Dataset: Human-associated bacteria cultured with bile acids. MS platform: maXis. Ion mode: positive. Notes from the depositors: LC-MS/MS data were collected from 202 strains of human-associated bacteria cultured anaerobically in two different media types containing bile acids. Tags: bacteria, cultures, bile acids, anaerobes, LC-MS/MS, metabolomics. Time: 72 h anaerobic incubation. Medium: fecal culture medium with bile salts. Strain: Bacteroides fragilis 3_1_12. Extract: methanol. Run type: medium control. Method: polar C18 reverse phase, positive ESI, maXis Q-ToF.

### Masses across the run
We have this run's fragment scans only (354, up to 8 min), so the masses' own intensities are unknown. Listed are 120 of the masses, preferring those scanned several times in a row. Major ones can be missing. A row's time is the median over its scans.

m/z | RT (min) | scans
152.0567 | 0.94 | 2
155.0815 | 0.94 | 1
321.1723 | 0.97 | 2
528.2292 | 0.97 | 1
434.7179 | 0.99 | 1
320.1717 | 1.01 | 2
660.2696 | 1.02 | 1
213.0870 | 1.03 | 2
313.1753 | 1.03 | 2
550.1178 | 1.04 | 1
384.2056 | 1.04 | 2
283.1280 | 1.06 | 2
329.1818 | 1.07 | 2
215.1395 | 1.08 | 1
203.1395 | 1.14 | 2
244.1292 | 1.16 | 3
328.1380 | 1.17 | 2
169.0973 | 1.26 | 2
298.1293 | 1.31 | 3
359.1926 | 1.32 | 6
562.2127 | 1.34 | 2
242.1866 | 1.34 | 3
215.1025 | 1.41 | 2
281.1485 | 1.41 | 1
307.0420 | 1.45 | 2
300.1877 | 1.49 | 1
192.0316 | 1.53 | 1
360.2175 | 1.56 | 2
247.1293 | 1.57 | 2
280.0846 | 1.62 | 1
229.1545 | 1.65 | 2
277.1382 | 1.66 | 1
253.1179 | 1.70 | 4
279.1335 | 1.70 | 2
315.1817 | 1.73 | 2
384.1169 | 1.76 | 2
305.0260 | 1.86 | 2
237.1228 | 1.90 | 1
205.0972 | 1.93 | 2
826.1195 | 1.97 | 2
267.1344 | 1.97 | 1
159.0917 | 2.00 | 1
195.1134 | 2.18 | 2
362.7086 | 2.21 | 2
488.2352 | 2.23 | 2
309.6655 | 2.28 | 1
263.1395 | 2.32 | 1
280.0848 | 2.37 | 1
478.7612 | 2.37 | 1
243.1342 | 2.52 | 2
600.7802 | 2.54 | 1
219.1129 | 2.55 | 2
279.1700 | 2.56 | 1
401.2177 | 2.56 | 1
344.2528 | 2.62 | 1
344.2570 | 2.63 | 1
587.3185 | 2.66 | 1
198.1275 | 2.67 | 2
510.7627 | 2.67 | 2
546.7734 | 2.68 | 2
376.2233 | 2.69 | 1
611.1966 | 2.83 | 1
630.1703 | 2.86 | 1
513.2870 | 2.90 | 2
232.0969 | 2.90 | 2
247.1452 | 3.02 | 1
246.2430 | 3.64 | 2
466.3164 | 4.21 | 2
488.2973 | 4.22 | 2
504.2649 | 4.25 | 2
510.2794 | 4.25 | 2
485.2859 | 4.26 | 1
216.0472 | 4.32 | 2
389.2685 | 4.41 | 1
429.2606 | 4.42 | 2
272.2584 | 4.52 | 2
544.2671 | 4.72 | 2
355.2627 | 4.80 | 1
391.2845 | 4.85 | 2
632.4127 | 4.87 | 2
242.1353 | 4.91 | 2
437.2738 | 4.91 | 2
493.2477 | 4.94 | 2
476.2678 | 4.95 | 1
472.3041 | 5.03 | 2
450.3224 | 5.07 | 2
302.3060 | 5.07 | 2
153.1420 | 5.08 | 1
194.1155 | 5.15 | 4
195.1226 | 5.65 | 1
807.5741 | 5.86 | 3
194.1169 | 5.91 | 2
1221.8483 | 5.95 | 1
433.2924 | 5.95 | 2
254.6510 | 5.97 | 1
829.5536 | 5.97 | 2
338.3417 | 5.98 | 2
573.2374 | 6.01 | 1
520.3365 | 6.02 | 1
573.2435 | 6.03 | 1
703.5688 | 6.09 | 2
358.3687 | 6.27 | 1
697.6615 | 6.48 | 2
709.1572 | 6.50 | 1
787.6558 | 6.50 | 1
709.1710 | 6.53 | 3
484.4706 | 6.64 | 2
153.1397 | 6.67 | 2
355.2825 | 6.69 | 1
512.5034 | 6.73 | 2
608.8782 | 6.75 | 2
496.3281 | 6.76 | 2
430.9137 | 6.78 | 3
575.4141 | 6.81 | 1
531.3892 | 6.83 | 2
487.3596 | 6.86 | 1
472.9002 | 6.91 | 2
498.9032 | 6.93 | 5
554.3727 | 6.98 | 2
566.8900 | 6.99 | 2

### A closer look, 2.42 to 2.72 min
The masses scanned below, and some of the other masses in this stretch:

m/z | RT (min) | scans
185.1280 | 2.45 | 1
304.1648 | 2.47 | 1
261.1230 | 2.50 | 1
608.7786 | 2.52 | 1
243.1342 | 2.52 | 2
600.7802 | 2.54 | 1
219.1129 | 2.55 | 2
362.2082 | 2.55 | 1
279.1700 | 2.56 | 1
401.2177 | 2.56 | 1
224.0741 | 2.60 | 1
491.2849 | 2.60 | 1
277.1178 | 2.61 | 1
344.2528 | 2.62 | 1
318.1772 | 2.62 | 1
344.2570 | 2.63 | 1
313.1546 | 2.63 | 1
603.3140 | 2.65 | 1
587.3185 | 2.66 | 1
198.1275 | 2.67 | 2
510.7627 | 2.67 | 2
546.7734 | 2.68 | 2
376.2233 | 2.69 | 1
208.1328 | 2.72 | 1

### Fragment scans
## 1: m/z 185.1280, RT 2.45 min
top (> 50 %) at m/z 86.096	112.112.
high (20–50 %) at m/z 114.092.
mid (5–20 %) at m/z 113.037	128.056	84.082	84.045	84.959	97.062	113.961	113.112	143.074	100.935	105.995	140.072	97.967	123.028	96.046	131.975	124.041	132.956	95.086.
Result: Tentative composition C9H17N2O2+. (p = 0.84). Likely class: Carboxylic acids and derivatives.
Chance of each structure for C9H16N2O2 [M+H]+:
  0.15 3-methyl-6-(2-methylpropyl)piperazine-2,5-dione, CC(C)CC1NC(=O)C(C)NC1=O
  0.04 3-[(2S)-Butan-2-yl]-6-methylpiperazine-2,5-dione, CCC(C)C1NC(=O)C(C)NC1=O
  0.03 3-butyl-6-methylpiperazine-2,5-dione, CCCCC1NC(=O)C(C)NC1=O
  0.78 other
Assigned peaks:
  84.045 C4H6NO+ loss of C5H11NO
  84.082 C5H10N+ loss of C4H7NO2
  86.096 C5H12N+ loss of C4H5NO2
  95.086 C7H11+ loss of C2H6N2O2
  112.112 C7H14N+ loss of C2H3NO2
  114.092 C6H12NO+ loss of C3H5NO
  140.072 C7H10NO2+ loss of C2H7N

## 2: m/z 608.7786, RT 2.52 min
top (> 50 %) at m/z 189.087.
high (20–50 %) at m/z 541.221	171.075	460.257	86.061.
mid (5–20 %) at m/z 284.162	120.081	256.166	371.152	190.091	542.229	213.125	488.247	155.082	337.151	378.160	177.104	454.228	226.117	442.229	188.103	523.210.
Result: Small ions: 120.081 C8H10N+. Formula: undetermined. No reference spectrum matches.

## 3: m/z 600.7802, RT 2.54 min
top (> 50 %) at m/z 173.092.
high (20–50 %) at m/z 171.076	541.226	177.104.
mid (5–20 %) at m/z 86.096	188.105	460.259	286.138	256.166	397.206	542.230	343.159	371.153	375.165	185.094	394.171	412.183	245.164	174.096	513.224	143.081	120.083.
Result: Small ions: 173.092 C7H13N2O3+, 171.076 C7H11N2O3+, 143.081 C6H11N2O2+, 86.096 C5H12N+. Often a marker: 86.096 (leucine or isoleucine immonium); isomers are possible. Formula: undetermined. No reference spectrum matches.

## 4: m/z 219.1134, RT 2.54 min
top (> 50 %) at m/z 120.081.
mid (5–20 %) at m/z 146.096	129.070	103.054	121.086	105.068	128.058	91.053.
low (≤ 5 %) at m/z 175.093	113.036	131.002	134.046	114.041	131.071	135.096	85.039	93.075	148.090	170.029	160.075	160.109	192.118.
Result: Ion C12H15N2O2+, likely [M+H]+ of C12H14N2O2; structure open. (p = 0.92). Likely class: Carboxylic acids and derivatives. A better scan would help confirm this.
Chance of each structure for C12H14N2O2 [M+H]+:
  0.47 Cyclo(L-Phe-Ala), CC1NC(=O)C(Cc2ccccc2)NC1=O
  0.53 other
Assigned peaks:
  103.054 C8H7+ loss of C4H8N2O2
  120.081 C8H10N+ loss of C4H5NO2
  129.070 C10H9+ loss of C2H6N2O2
  146.096 C10H12N+ loss of C2H3NO2

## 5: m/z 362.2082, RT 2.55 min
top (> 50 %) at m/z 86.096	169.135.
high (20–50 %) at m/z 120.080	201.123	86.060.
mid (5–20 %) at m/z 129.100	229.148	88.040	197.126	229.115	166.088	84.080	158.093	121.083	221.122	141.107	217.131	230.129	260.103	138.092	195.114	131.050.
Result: Tentative composition C19H28N3O4+. (p = 0.68).
Assigned peaks:
  84.080 C5H10N+
  86.060 C4H8NO+
  86.096 C5H12N+
  88.040 C3H6NO2+
  120.080 C8H10N+
  138.092 C8H12NO+
  158.093 C6H12N3O2+
  195.114 C10H15N2O2+ loss of C9H13NO2
  201.123 C9H17N2O3+ loss of C10H11NO
  230.129 C13H16N3O+ loss of C6H12O3
  260.103 C13H14N3O3+ loss of C6H14O

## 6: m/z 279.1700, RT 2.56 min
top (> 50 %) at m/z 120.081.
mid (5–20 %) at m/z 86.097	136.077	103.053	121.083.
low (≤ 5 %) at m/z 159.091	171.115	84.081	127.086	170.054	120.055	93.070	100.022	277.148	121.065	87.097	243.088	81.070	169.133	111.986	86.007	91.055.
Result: [M+H]+ of C15H22N2O3; probably H-Ile-Phe, CCC(C)C(N)C(=O)NC(Cc1ccccc1)C(=O)O or a near isomer. (p = 0.79). Likely class: Carboxylic acids and derivatives.
Assigned peaks:
  86.097 C5H12N+ loss of C10H11NO3
  103.053 C8H7+ loss of C7H16N2O3
  120.081 C8H10N+ loss of C7H13NO3
  136.077 C8H10NO+ loss of C7H13NO2

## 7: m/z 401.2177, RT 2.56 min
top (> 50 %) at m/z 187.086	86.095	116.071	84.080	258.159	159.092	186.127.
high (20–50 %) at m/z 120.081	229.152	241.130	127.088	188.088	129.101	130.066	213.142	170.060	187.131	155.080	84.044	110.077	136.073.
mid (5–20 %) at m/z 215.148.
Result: Tentatively CC(C)C(NC(=O)C(N)Cc1c[nH]c2ccccc12)C(=O)N1CCCC1C(=O)O or a related isomer (C21H28N4O4, [M+H]+). (p = 0.51). Likely class: Carboxylic acids and derivatives. A better scan would help confirm this.
Chance of each structure for C21H28N4O4 [M+H]+:
  0.35 CC(C)C(NC(=O)C(N)Cc1c[nH]c2ccccc12)C(=O)N1CCCC1C(=O)O
  0.65 other
Assigned peaks:
  84.044 C4H6NO+
  84.080 C5H10N+
  116.071 C5H10NO2+
  120.081 C8H10N+
  130.066 C9H8N+
  159.092 C10H11N2+
  170.060 C11H8NO+
  186.127 C13H16N+
  187.086 C11H11N2O+
  241.130 C10H17N4O3+ loss of C11H12O
  258.159 C15H20N3O+ loss of C6H9NO3

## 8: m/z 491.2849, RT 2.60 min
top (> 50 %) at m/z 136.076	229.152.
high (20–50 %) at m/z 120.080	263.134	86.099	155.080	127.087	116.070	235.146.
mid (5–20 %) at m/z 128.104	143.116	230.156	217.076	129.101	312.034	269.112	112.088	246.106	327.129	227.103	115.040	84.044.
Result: Ion C25H39N4O6+, likely [M+H]+ of C25H38N4O6; structure open. A better scan would help confirm this. (p = 0.71).
Chance of each structure for C25H38N4O6 [M+H]+:
  0.18 tyrosyl-l-valyl-l-prolyl-l-leucine, CC(C)CC(NC(=O)C1CCCN1C(=O)C(NC(=O)C(N)Cc1ccc(O)cc1)C(C)C)C(=O)O
  0.03 CCC(C)C(NC(=O)C1CCCN1C(=O)C(NC(=O)C(N)Cc1ccc(O)cc1)C(C)C)C(=O)O (in silico)
  0.79 other
Assigned peaks:
  84.044 C4H6NO+
  116.070 C5H10NO2+
  120.080 C8H10N+
  127.087 C6H11N2O+
  136.076 C8H10NO+
  217.076 C15H9N2+
  227.103 C10H15N2O4+
  263.134 C9H19N4O5+
  269.112 C12H17N2O5+
  327.129 C13H19N4O6+ loss of C12H20

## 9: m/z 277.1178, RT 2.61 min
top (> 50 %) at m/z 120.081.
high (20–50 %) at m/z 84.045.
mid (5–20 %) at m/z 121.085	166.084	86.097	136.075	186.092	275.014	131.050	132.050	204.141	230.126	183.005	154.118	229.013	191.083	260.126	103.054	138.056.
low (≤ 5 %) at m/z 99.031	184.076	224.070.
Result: Tentative composition C14H17N2O4+. (p = 0.84). Likely class: Carboxylic acids and derivatives.
Assigned peaks:
  84.045 C4H6NO+ loss of C10H11NO3
  103.054 C8H7+ loss of C6H10N2O4
  120.081 C8H10N+ loss of C6H7NO4
  131.050 C9H7O+ loss of C5H10N2O3
  136.075 C8H10NO+ loss of C6H7NO3
  138.056 C7H8NO2+ loss of C7H9NO2
  184.076 C12H10NO+ loss of C2H7NO3
  186.092 C12H12NO+ loss of C2H5NO3
  224.070 C14H10NO2+ loss of 2 H2O + NH3

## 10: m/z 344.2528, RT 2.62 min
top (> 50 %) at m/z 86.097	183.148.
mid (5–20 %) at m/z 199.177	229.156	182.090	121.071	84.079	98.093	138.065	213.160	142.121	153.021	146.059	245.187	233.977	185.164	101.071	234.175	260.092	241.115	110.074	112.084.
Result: Tentative composition C17H34N3O4+. A better scan would help confirm this. (p = 0.86).
Assigned peaks:
  86.097 C5H12N+
  101.071 C4H9N2O+
  183.148 C10H19N2O+ loss of C7H15NO3
  185.164 C10H21N2O+ loss of C7H13NO3
  213.160 C11H21N2O2+ loss of C6H13NO2
  229.156 C11H21N2O3+ loss of C6H13NO
  245.187 C12H25N2O3+ loss of C5H9NO

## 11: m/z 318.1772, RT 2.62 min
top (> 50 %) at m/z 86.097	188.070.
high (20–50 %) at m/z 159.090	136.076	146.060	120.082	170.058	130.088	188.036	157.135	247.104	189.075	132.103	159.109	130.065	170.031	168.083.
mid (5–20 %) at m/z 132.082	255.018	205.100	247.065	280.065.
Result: Small ions: 136.076 C8H10NO+, 86.097 C5H12N+. Often a marker: 136.076 (tyrosine immonium), 86.097 (leucine or isoleucine immonium); isomers are possible. Formula: undetermined. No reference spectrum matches.

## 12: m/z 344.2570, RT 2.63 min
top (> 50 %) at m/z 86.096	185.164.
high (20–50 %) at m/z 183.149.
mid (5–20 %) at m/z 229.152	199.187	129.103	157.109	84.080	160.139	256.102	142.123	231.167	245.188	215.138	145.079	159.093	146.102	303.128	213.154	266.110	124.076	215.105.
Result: Tentative composition C22H34NO2+. A better scan would help confirm this. Much of the strong signal is not assigned to this ion.

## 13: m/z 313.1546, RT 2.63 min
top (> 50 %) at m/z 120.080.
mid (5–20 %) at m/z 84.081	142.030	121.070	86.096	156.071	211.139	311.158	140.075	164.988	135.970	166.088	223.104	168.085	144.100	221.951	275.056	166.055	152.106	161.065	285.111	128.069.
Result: Tentatively Phe-Phe, NC(Cc1ccccc1)C(=O)NC(Cc1ccccc1)C(=O)O or a related isomer (C18H20N2O3, [M+H]+). (p = 0.56).
Chance of each structure for C18H20N2O3 [M+H]+:
  0.36 Phe-Phe, NC(Cc1ccccc1)C(=O)NC(Cc1ccccc1)C(=O)O
  0.64 other
Assigned peaks:
  84.081 C5H10N+
  86.096 C5H12N+
  120.080 C8H10N+ loss of C10H11NO3
  152.106 C9H14NO+ loss of C9H7NO2

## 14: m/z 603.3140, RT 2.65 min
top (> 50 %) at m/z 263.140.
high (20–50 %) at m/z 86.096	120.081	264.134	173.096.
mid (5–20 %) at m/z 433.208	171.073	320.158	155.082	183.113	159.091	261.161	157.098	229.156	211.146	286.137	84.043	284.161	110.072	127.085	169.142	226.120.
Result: Ion C29H43N6O8+, likely [M+H]+ of C29H42N6O8; structure open. (p = 0.92). Likely class: Carboxylic acids and derivatives. A better scan would help confirm this.
Assigned peaks:
  86.096 C5H12N+
  110.072 C5H8N3+
  120.081 C8H10N+
  155.082 C7H11N2O2+
  159.091 C10H11N2+
  173.096 C12H13O+
  183.113 C9H15N2O2+
  229.156 C14H19N3+•
  261.161 C15H21N2O2+
  263.140 C14H19N2O3+
  264.134 C13H18N3O3+
  284.161 C13H22N3O4+
  286.137 C7H20N5O7+
  433.208 C21H29N4O6+ loss of C8H14N2O2

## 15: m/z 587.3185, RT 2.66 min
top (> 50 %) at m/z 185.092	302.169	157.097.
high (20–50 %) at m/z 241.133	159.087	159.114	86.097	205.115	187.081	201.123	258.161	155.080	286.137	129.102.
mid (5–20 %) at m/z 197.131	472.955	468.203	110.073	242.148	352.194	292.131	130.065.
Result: Ion C29H43N6O7+, likely [M+H]+ of C29H42N6O7; structure open. (p = 0.85). Likely class: Polypeptides. A better scan would help confirm this.
Assigned peaks:
  86.097 C5H12N+
  129.102 C6H13N2O+
  130.065 C9H8N+
  155.080 C5H9N5O+•
  157.097 C7H13N2O2+
  159.087 C5H11N4O2+
  159.114 C7H15N2O2+
  185.092 C8H13N2O3+
  201.123 C9H17N2O3+
  241.133 C15H17N2O+
  242.148 C9H18N6O2+•
  258.161 C15H20N3O+
  286.137 C7H20N5O7+
  468.203 C26H30NO7+ loss of C3H13N5

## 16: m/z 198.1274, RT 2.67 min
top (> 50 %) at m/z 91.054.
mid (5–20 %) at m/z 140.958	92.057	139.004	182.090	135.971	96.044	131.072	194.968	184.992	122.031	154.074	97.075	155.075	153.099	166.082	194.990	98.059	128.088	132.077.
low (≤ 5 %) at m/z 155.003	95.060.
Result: Tentative composition C14H16N+. (p = 0.88).
Assigned peaks:
  91.054 C7H7+ loss of C7H9N

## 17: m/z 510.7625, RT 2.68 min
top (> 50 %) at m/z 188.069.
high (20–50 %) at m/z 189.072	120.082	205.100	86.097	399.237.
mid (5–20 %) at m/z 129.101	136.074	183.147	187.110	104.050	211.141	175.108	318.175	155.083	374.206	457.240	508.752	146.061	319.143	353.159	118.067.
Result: Small ions: 104.050 C7H6N+, 86.097 C5H12N+. Often a marker: 86.097 (leucine or isoleucine immonium); isomers are possible. Formula: undetermined. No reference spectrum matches.

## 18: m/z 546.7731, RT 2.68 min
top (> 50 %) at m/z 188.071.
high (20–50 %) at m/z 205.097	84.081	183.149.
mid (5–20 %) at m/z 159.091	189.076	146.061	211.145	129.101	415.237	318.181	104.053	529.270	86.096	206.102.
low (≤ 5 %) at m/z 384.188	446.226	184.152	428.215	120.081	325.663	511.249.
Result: Small ions: 159.091 C10H11N2+, 86.096 C5H12N+, 84.081 C5H10N+. Often a marker: 159.091 (tryptophan immonium), 84.081 (lysine or pipecolate immonium); isomers are possible. Formula: undetermined. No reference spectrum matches.

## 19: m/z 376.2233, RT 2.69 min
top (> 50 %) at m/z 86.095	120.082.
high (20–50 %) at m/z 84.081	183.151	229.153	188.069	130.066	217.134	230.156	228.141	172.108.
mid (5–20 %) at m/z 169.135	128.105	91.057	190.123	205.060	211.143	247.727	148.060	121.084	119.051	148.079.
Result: Ion C20H30N3O4+, likely [M+H]+ of C20H29N3O4; structure open.

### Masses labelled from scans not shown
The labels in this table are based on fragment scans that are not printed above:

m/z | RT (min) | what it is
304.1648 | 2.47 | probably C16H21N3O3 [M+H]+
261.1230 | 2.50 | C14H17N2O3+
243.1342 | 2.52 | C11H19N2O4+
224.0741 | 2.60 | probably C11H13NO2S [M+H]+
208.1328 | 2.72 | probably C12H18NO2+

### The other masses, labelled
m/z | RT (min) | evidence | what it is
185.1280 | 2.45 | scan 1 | tentatively C9H17N2O2+
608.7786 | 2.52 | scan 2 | unassigned
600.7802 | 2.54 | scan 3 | unassigned
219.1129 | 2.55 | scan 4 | probably C12H14N2O2 [M+H]+
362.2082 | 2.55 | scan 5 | tentatively C19H28N3O4+
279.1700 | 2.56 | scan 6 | likely H-Ile-Phe or an isomer, C15H22N2O3 [M+H]+
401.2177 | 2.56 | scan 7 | tentatively CC(C)C(NC(=O)C(N)Cc1c[nH]c2ccccc12)C(=O)N1CCCC1C(=O)O or an isomer, C21H28N4O4 [M+H]+
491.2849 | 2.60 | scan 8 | probably C25H38N4O6 [M+H]+
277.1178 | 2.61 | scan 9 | tentatively C14H17N2O4+
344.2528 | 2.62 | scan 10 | tentatively C17H34N3O4+
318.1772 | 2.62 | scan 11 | unassigned
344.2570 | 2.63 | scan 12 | tentatively C22H34NO2+ (the spectrum may be mixed)
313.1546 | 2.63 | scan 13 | tentatively Phe-Phe or an isomer, C18H20N2O3 [M+H]+
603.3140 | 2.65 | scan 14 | probably C29H42N6O8 [M+H]+
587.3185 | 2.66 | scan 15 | probably C29H42N6O7 [M+H]+
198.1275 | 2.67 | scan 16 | tentatively C14H16N+
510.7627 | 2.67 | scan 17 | unassigned
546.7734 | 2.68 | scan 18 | unassigned
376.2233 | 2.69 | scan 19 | probably C20H29N3O4 [M+H]+